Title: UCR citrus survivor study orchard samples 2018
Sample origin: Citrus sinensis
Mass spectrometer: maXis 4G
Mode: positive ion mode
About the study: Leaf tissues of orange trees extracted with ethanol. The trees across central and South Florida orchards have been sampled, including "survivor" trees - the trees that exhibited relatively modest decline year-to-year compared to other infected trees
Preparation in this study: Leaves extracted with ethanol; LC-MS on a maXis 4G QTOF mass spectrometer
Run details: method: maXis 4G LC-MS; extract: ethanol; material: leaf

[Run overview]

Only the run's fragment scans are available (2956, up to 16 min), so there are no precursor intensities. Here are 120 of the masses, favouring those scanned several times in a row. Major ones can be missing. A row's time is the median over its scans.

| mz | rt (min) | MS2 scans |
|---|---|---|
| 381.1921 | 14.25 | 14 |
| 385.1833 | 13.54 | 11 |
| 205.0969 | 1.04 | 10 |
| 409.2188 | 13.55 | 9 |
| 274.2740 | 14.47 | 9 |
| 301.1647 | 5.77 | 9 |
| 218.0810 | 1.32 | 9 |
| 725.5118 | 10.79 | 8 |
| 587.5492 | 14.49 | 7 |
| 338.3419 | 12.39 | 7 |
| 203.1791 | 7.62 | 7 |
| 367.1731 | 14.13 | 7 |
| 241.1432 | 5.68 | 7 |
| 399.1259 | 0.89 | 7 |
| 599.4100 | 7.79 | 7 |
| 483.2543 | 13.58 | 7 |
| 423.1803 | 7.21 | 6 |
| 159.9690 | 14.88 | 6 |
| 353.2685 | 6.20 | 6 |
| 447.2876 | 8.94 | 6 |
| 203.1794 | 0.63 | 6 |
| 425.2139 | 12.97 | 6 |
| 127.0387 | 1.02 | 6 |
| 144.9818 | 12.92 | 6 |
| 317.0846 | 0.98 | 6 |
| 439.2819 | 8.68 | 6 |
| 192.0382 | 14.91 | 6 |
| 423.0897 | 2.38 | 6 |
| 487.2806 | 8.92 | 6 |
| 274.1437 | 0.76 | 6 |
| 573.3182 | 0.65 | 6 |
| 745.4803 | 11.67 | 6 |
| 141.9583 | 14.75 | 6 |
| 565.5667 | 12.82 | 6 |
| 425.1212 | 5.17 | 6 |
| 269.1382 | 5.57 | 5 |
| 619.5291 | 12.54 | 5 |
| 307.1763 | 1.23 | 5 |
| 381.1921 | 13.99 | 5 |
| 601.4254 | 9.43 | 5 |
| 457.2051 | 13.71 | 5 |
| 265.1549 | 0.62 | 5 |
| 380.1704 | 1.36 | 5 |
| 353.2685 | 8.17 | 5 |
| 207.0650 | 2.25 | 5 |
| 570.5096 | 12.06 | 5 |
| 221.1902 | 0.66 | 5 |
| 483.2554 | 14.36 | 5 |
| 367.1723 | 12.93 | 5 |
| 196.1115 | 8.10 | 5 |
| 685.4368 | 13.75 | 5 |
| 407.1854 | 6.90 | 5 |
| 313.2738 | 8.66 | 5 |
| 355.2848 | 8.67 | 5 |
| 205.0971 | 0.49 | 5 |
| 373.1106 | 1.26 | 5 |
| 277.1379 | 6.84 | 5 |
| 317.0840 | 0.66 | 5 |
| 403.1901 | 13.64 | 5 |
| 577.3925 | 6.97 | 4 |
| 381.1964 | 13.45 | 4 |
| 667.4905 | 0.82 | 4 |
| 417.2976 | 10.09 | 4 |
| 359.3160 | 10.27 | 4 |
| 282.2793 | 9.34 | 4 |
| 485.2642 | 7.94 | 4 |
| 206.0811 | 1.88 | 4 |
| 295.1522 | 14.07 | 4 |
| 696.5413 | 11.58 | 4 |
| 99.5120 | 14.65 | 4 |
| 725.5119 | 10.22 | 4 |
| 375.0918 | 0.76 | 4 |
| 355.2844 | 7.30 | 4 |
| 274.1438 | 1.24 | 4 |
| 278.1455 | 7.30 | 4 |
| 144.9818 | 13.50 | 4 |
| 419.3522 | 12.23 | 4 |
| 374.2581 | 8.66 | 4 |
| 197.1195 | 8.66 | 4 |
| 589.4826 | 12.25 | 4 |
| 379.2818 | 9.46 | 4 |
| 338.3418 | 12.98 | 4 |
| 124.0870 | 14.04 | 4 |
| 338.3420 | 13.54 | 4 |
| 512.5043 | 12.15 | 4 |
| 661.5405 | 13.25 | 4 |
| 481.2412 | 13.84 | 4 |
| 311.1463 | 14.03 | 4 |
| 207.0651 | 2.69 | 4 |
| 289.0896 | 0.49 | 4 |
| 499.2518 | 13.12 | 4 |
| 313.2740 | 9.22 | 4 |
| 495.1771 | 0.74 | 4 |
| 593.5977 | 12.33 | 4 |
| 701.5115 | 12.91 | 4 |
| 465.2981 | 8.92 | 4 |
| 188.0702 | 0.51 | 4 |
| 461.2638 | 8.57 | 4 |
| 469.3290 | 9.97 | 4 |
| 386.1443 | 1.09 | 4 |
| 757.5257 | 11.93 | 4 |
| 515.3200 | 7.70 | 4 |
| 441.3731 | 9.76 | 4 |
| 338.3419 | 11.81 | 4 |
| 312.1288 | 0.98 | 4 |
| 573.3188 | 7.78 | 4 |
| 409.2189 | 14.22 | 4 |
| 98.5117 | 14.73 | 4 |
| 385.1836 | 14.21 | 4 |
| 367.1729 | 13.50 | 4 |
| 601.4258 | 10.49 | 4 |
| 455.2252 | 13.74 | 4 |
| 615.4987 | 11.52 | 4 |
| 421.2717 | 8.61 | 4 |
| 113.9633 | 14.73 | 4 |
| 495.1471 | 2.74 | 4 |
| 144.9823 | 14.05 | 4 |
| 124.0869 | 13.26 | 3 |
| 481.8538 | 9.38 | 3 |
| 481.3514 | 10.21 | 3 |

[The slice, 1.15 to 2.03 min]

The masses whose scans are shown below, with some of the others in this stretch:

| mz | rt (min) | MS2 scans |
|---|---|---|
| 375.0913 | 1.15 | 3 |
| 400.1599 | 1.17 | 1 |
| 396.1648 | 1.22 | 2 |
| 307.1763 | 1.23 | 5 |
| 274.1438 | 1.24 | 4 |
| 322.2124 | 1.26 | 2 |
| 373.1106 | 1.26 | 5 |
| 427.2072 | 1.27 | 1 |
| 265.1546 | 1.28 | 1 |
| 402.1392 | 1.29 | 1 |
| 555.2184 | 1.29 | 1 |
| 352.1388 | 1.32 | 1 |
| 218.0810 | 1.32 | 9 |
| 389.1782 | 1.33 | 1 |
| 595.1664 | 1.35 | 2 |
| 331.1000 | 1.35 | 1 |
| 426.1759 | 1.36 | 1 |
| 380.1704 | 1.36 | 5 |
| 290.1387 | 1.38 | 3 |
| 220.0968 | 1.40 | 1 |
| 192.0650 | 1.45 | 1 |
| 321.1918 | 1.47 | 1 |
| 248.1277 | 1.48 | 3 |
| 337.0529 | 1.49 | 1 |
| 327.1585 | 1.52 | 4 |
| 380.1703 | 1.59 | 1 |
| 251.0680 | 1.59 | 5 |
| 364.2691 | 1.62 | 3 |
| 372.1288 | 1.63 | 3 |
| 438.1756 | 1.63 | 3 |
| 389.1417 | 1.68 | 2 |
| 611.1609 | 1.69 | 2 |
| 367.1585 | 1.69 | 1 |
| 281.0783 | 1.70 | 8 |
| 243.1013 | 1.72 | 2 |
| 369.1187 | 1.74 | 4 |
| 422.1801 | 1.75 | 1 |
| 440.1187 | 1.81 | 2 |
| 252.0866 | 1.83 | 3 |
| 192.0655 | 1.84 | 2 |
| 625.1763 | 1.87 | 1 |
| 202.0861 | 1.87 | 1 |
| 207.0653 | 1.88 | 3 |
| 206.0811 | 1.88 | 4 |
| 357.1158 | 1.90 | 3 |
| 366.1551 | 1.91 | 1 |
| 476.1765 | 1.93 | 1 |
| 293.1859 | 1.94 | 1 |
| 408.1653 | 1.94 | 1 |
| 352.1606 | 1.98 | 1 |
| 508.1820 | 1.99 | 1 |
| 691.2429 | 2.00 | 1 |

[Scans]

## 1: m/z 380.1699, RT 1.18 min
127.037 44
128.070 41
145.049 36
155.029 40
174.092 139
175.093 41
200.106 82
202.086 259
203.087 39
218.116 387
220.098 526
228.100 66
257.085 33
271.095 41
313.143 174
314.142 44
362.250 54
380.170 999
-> Tentative composition C19H26NO7+. This scan alone may not settle the call.
Fragment ions:
  128.070 C6H10NO2+
  145.049 C6H9O4+
  174.092 C11H12NO+
  200.106 C13H14NO+
  202.086 C12H12NO2+
  218.116 C13H16NO2+
  228.100 C14H14NO2+
  271.095 C16H15O4+
  380.170 precursor

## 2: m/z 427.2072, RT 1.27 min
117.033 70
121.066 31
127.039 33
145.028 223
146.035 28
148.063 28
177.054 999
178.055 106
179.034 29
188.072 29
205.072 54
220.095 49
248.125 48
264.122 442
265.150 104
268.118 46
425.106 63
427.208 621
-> Likely formula C20H30N2O8 ([M+H]+, ion C20H31N2O8+). This scan alone may not settle the call.
Chance of each structure for C20H30N2O8 [M+H]+:
  COc1cc(C=CC(=O)NCCCCNCC(=O)C(O)C(O)C(O)CO)ccc1O (in silico) 0.17
  something else 0.83
Fragment ions:
  117.033 C8H5O+
  145.028 C9H5O2+
  177.054 C10H9O3+
  220.095 C12H14NO3+
  264.122 C14H18NO4+
  268.118 C13H18NO5+
  427.208 precursor

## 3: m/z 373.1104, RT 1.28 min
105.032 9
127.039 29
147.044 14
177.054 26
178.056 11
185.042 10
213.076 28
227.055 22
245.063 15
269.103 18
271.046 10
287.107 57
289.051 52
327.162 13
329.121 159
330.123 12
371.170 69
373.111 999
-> Tentative composition C14H22NaO10+.
Fragment ions:
  105.032 C7H5O+
  127.039 C6H7O3+
  147.044 C9H7O2+
  177.054 C10H9O3+
  185.042 C6H10NaO5+
  213.076 C10H13O5+
  227.055 C10H11O6+
  245.063 C8H14NaO7+
  269.103 C13H17O6+
  329.121 C13H22NaO8+
  373.111 precursor

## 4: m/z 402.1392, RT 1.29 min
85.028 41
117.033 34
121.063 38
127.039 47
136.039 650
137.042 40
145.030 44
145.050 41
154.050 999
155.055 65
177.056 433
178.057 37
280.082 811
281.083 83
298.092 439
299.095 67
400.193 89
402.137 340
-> Likely formula C17H23NO10 ([M+H]+, ion C17H24NO10+).
Chance of each structure for C17H23NO10 [M+H]+:
  CC(C)(OC1OC(COC(=O)c2cc(N)ccc2O)C(O)C(O)C1O)C(=O)O (in silico) 0.16
  CC(CC(=O)O)OC1OC(COC(=O)c2cc(N)ccc2O)C(O)C(O)C1O (in silico) 0.03
  something else 0.81
Fragment ions:
  85.028 C4H5O2+
  127.039 C6H7O3+
  136.039 C7H6NO2+
  154.050 C7H8NO3+
  177.056 C13H7N+•
  280.082 C13H14NO6+
  298.092 C13H16NO7+
  402.137 precursor

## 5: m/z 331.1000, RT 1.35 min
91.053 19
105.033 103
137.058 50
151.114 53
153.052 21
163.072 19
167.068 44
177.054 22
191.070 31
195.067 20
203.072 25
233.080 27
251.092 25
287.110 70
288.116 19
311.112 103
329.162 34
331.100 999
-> Neutral losses: CO2 to 287.110.

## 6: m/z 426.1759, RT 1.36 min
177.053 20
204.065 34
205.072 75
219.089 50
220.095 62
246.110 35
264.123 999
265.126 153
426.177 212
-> Likely formula C20H27NO9 ([M+H]+, ion C20H28NO9+).
Fragment ions:
  264.123 C14H18NO4+
  426.177 precursor

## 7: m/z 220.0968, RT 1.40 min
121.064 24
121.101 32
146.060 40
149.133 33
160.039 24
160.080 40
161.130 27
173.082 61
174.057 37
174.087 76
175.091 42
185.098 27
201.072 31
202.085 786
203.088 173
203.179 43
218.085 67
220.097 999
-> Ion formula C12H14NO3+; adduct and structure open. This scan alone may not settle the call.
Fragment ions:
  121.101 C9H13+
  146.060 C9H8NO+
  202.085 C12H12NO2+
  220.097 precursor

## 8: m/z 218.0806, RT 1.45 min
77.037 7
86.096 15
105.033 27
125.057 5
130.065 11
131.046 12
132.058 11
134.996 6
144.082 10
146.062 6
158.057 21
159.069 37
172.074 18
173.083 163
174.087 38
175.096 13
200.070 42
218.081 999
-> Likely formula C12H11NO3 ([M+H]+, ion C12H12NO3+). This scan alone may not settle the call.
Chance of each structure for C12H11NO3 [M+H]+:
  2-(1-methyl-4-oxoquinolin-2-yl)acetic acid, Cn1c(CC(=O)O)cc(=O)c2ccccc21 0.31
  2-(1-methyl-2-oxoquinolin-4-yl)acetic acid, Cn1c(=O)cc(CC(=O)O)c2ccccc21 0.04
  something else 0.65
Fragment ions:
  105.033 C7H5O+
  130.065 C9H8N+
  173.083 C11H11NO+•
  200.070 C12H10NO2+
  218.081 precursor

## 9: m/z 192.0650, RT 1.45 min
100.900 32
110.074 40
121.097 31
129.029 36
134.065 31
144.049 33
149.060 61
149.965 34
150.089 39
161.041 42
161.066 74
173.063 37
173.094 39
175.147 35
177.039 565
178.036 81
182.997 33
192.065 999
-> Ion formula C10H10NO3+; adduct and structure open. This scan alone may not settle the call.

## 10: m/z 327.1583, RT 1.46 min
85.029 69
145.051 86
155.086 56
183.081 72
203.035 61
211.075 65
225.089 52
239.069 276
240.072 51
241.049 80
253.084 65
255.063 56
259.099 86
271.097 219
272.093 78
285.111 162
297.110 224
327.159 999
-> Neutral losses: C3H6 to 285.111. By mass alone: 155.086 C12H11+, 85.029 C4H5O2+.

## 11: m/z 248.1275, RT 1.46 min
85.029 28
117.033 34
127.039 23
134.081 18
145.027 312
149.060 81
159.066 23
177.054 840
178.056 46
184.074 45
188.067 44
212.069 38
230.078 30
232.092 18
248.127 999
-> Ion formula C14H18NO3+; adduct and structure open. This scan alone may not settle the call.
Fragment ions:
  117.033 C8H5O+
  149.060 C9H9O2+
  177.054 C10H9O3+
  248.127 precursor

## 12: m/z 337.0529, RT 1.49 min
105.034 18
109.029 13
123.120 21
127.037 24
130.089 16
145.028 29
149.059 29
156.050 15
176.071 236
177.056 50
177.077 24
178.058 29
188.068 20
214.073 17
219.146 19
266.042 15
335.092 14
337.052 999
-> Tentative composition C13H14NaO9+. This ion alone may not settle the call.

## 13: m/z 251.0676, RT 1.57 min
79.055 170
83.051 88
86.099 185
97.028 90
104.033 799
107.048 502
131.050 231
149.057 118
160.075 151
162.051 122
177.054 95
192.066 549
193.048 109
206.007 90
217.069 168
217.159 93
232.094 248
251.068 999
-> Tentative composition C14H12NaO3+. This scan alone may not settle the call.

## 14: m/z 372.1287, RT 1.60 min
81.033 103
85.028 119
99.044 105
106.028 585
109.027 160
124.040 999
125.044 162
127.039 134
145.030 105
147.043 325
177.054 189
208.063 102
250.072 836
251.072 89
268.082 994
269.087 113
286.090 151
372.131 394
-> Likely formula C16H21NO9 ([M+H]+, ion C16H22NO9+).
Chance of each structure for C16H21NO9 [M+H]+:
  CC(C)(OC1OC(COC(=O)c2cccnc2)C(O)C(O)C1O)C(=O)O (in silico) 0.13
  something else 0.87
Fragment ions:
  81.033 C5H5O+
  85.028 C4H5O2+
  99.044 C5H7O2+
  106.028 C6H4NO+
  124.040 C6H6NO2+
  127.039 C6H7O3+
  177.054 C10H9O3+
  250.072 C12H12NO5+
  268.082 C12H14NO6+
  286.090 C12H16NO7+
  372.131 precursor

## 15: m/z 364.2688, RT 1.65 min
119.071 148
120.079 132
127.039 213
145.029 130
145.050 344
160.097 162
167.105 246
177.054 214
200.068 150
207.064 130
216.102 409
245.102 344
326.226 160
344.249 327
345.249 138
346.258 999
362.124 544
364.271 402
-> Likely formula C18H37NO6 ([M+H]+, ion C18H38NO6+).

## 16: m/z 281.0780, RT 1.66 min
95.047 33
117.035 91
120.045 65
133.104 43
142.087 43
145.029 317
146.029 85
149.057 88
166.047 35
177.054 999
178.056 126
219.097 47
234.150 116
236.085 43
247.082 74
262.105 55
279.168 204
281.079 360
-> Tentative composition C15H14NaO4+.
Fragment ions:
  145.029 C9H5O2+
  149.057 C7H10NaO2+
  177.054 C10H9O3+
  281.079 precursor

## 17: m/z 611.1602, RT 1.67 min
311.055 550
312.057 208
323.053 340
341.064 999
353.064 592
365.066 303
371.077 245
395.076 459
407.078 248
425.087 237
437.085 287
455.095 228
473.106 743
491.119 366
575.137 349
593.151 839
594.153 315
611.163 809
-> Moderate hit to Luteolin 6-C-glucoside 8-C-arabinoside, C1(c2c(O)c(C3OC(CO)C(O)C(O)C3O)c(O)c3c(=O)cc(-c4ccc(O)c(O)c4)oc23)OC(CO)C(O)C(O)C1O; C27H30O16 as [M+H]+. The formula is firmer than the structure. (Flavonoids).
Fragment ions:
  341.064 C18H13O7+
  353.064 C19H13O7+
  371.077 C19H15O8+
  473.106 C23H21O11+
  491.119 C23H23O12+
  611.163 precursor

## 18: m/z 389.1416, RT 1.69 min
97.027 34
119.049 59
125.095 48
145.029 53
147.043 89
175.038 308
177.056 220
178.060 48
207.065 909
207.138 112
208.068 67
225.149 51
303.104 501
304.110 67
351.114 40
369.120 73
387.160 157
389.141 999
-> Likely formula C15H26O10 ([M+Na]+, ion C15H26NaO10+). This scan alone may not settle the call.
Fragment ions:
  119.049 C8H7O+
  125.095 C8H13O+
  145.029 C9H5O2+
  175.038 C10H7O3+
  207.065 C11H11O4+
  207.138 C13H19O2+
  225.149 C13H21O3+
  303.104 C11H20NaO8+
  389.141 precursor

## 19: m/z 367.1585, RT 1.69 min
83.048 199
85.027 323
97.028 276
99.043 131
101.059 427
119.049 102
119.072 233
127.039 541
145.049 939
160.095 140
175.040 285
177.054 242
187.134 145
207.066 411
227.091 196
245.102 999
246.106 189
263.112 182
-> Elutes with scan 18, and the two masses fit one molecule, C15H26O10, as [M+Na]+ there and [M+H]+ here. The ion is then C15H27O10+.
Fragment ions:
  83.048 C5H7O+
  97.028 C5H5O2+
  99.043 C5H7O2+
  101.059 C5H9O2+
  119.049 C8H7O+
  127.039 C6H7O3+
  145.049 C6H9O4+
  175.040 C10H7O3+
  177.054 C10H9O3+
  245.102 C11H17O6+
  263.112 C11H19O7+

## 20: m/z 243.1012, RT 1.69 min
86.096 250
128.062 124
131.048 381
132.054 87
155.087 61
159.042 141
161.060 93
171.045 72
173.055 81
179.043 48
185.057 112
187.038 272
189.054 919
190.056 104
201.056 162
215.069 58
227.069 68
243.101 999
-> Neutral losses: C4H8 to 187.038. By mass alone: 86.096 C5H12N+. Possible markers: 86.096 (leucine or isoleucine immonium).

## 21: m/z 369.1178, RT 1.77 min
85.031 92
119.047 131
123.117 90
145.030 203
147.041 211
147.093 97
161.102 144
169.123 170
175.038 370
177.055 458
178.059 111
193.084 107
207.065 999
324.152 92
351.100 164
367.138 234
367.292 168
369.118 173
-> Likely formula C17H20O9 ([M+H]+, ion C17H21O9+).

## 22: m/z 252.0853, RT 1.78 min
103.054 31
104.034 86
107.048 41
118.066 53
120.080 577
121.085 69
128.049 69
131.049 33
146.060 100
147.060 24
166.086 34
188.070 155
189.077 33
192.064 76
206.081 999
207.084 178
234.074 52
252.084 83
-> [M+H]+ of C12H13NO5, probably n-carboxyacetyl-d-phenylalanine, O=C(O)CC(=O)NC(Cc1ccccc1)C(=O)O. Class: Carboxylic acids and derivatives.
Chance of each structure for C12H13NO5 [M+H]+:
  n-carboxyacetyl-d-phenylalanine, O=C(O)CC(=O)NC(Cc1ccccc1)C(=O)O 0.73
  something else 0.27
Fragment ions:
  104.034 C3H6NO3+
  118.066 C8H8N+
  120.080 C8H10N+ phenylalanine immonium
  128.049 C9H6N+
  146.060 C9H8NO+
  188.070 C11H10NO2+
  206.081 C11H12NO3+
  252.084 precursor

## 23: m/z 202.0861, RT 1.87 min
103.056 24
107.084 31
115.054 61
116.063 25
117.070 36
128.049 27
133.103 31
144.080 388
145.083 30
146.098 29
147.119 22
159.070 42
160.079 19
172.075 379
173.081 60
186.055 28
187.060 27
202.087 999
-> Ion formula C12H12NO2+; adduct and structure open.
Fragment ions:
  115.054 C9H7+
  117.070 C9H9+
  128.049 C9H6N+
  144.080 C10H10N+
  172.075 C11H10NO+
  186.055 C11H8NO2+
  202.087 precursor

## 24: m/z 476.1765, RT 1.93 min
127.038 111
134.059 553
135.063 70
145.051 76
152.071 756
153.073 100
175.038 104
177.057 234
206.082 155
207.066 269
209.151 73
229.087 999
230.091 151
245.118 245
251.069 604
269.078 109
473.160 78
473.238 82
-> Likely formula C20H29NO12 ([M+H]+, ion C20H30NO12+).
Chance of each structure for C20H29NO12 [M+H]+:
  NC(=O)C(OC1OC(COC2OC(CO)C(O)C(O)C2O)C(O)C(O)C1O)c1ccccc1 0.13
  CNc1ccccc1C(=O)OC1OC(COC2OC(CO)C(O)C(O)C2O)C(O)C(O)C1O (in silico) 0.06
  something else 0.81
Fragment ions:
  127.038 C6H7O3+
  134.059 C8H8NO+
  152.071 C8H10NO2+
  175.038 C10H7O3+
  177.057 C13H7N+•
  206.082 C11H12NO3+
  207.066 C14H9NO+•
  229.087 C14H13O3+
  251.069 C16H11O3+

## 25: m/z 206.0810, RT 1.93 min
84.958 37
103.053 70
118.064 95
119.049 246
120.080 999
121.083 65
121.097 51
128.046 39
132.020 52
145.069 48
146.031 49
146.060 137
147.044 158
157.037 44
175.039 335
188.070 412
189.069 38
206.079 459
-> Ion formula C11H12NO3+; adduct and structure open. May be an in-source fragment.
Fragment ions:
  103.053 C8H7+
  118.064 C8H8N+
  119.049 C8H7O+
  120.080 C8H10N+
  146.060 C9H8NO+
  147.044 C9H7O2+
  175.039 C10H7O3+
  188.070 C11H10NO2+
  206.079 precursor

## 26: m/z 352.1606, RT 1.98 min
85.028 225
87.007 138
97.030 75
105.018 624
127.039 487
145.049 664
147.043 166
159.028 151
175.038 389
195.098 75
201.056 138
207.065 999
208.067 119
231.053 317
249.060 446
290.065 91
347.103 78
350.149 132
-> Likely formula C14H22O9 ([M+NH4]+, ion C14H26NO9+).
Chance of each structure for C14H22O9 [M+NH4]+:
  CC(C)=CCOC1OC(COC(=O)CC(=O)O)C(O)C(O)C1O (in silico) 0.08
  C=CC(C)(C)OC1OC(COC(=O)CC(=O)O)C(O)C(O)C1O (in silico) 0.03
  something else 0.89
Fragment ions:
  85.028 C4H5O2+
  87.007 C3H3O3+
  105.018 C3H5O4+
  127.039 C6H7O3+
  145.049 C6H9O4+
  147.043 C9H7O2+
  159.028 C6H7O5+
  207.065 C11H11O4+
  249.060 C9H13O8+

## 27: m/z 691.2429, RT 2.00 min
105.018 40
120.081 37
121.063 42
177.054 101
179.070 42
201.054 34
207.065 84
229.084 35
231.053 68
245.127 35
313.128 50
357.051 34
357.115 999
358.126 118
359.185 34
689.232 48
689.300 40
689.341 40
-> Appears at about the same time as scan 26, and the two masses fit one molecule, C14H22O9, as [M+NH4]+ there and [2M+Na]+ here. The ion is then C28H44NaO18+.
Fragment ions:
  121.063 C6H10NaO+
  177.054 C10H9O3+
  179.070 C10H11O3+
  207.065 C11H11O4+
  313.128 C15H21O7+
  357.115 C14H22NaO9+
  358.126 C16H22O9+•

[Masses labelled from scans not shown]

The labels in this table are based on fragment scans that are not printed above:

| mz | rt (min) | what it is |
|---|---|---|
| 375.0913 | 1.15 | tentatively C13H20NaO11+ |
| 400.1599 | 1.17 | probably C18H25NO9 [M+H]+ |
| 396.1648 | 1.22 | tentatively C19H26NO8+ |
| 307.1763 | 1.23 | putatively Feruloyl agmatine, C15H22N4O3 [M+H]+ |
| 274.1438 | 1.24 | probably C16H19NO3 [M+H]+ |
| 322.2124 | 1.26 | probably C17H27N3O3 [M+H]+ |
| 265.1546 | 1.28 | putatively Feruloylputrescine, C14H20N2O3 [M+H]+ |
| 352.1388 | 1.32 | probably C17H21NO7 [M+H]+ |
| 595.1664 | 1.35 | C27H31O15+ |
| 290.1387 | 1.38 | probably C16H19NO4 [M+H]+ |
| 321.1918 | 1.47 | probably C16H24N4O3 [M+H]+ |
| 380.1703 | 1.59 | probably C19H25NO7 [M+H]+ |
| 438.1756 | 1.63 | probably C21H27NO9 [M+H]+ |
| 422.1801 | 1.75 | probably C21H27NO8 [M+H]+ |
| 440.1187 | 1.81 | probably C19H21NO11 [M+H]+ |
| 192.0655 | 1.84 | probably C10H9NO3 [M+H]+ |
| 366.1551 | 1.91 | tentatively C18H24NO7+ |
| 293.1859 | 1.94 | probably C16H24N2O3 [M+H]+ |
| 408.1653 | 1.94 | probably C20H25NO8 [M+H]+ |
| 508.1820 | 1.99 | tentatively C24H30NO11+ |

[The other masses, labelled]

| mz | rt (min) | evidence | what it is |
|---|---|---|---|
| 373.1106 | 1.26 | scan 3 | tentatively C14H22NaO10+ |
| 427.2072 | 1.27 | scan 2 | probably C20H30N2O8 [M+H]+ |
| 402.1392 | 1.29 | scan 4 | probably C17H23NO10 [M+H]+ |
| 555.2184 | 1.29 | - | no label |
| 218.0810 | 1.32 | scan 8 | probably C12H11NO3 [M+H]+ |
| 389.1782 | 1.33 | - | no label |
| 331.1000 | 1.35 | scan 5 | no label |
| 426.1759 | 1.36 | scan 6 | probably C20H27NO9 [M+H]+ |
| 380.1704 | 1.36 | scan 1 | tentatively C19H26NO7+ |
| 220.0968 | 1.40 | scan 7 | probably C12H14NO3+ |
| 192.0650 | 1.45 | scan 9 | probably C10H10NO3+ |
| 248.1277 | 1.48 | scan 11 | probably C14H18NO3+ |
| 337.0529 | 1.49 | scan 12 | tentatively C13H14NaO9+ |
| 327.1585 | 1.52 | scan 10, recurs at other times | no label (perhaps background, or a peak's tail) |
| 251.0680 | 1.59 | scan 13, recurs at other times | tentatively C14H12NaO3+ (perhaps background, or a peak's tail) |
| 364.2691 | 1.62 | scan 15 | probably C18H37NO6 [M+H]+ |
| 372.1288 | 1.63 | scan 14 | probably C16H21NO9 [M+H]+ |
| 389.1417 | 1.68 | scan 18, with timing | probably [M+Na]+ of the molecule that gives 367.1585 (C15H26O10) |
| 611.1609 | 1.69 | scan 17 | tentatively Luteolin 6-C-glucoside 8-C-arabinoside or an isomer, C27H30O16 [M+H]+ |
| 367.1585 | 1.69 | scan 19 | probably C15H26O10 [M+H]+ |
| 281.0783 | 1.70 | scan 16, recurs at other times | tentatively C15H14NaO4+ (perhaps background, or a peak's tail) |
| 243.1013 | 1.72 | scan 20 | no label |
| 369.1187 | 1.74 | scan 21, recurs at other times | probably C17H20O9 [M+H]+ (perhaps background, or a peak's tail) |
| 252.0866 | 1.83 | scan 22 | likely n-carboxyacetyl-d-phenylalanine, C12H13NO5 [M+H]+ |
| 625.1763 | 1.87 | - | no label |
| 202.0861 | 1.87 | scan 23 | C12H12NO2+ |
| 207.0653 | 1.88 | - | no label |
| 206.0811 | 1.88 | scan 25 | C11H12NO3+ |
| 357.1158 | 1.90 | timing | probably [M+Na]+ of the molecule that gives 352.1606 (C14H22O9) |
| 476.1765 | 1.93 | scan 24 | probably C20H29NO12 [M+H]+ |
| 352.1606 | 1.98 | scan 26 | probably C14H22O9 [M+NH4]+ |
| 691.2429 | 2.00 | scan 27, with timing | probably [2M+Na]+ of the molecule that gives 352.1606 (C14H22O9) |

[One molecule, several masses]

- At 1.69 min, 2 masses probably come from one molecule, C15H26O10: 367.1585 [M+H]+ and 389.1417 [M+Na]+.
- At 1.98 min, 3 masses probably come from one molecule, C14H22O9: 352.1606 [M+NH4]+, 357.1158 [M+Na]+ and 691.2429 [2M+Na]+.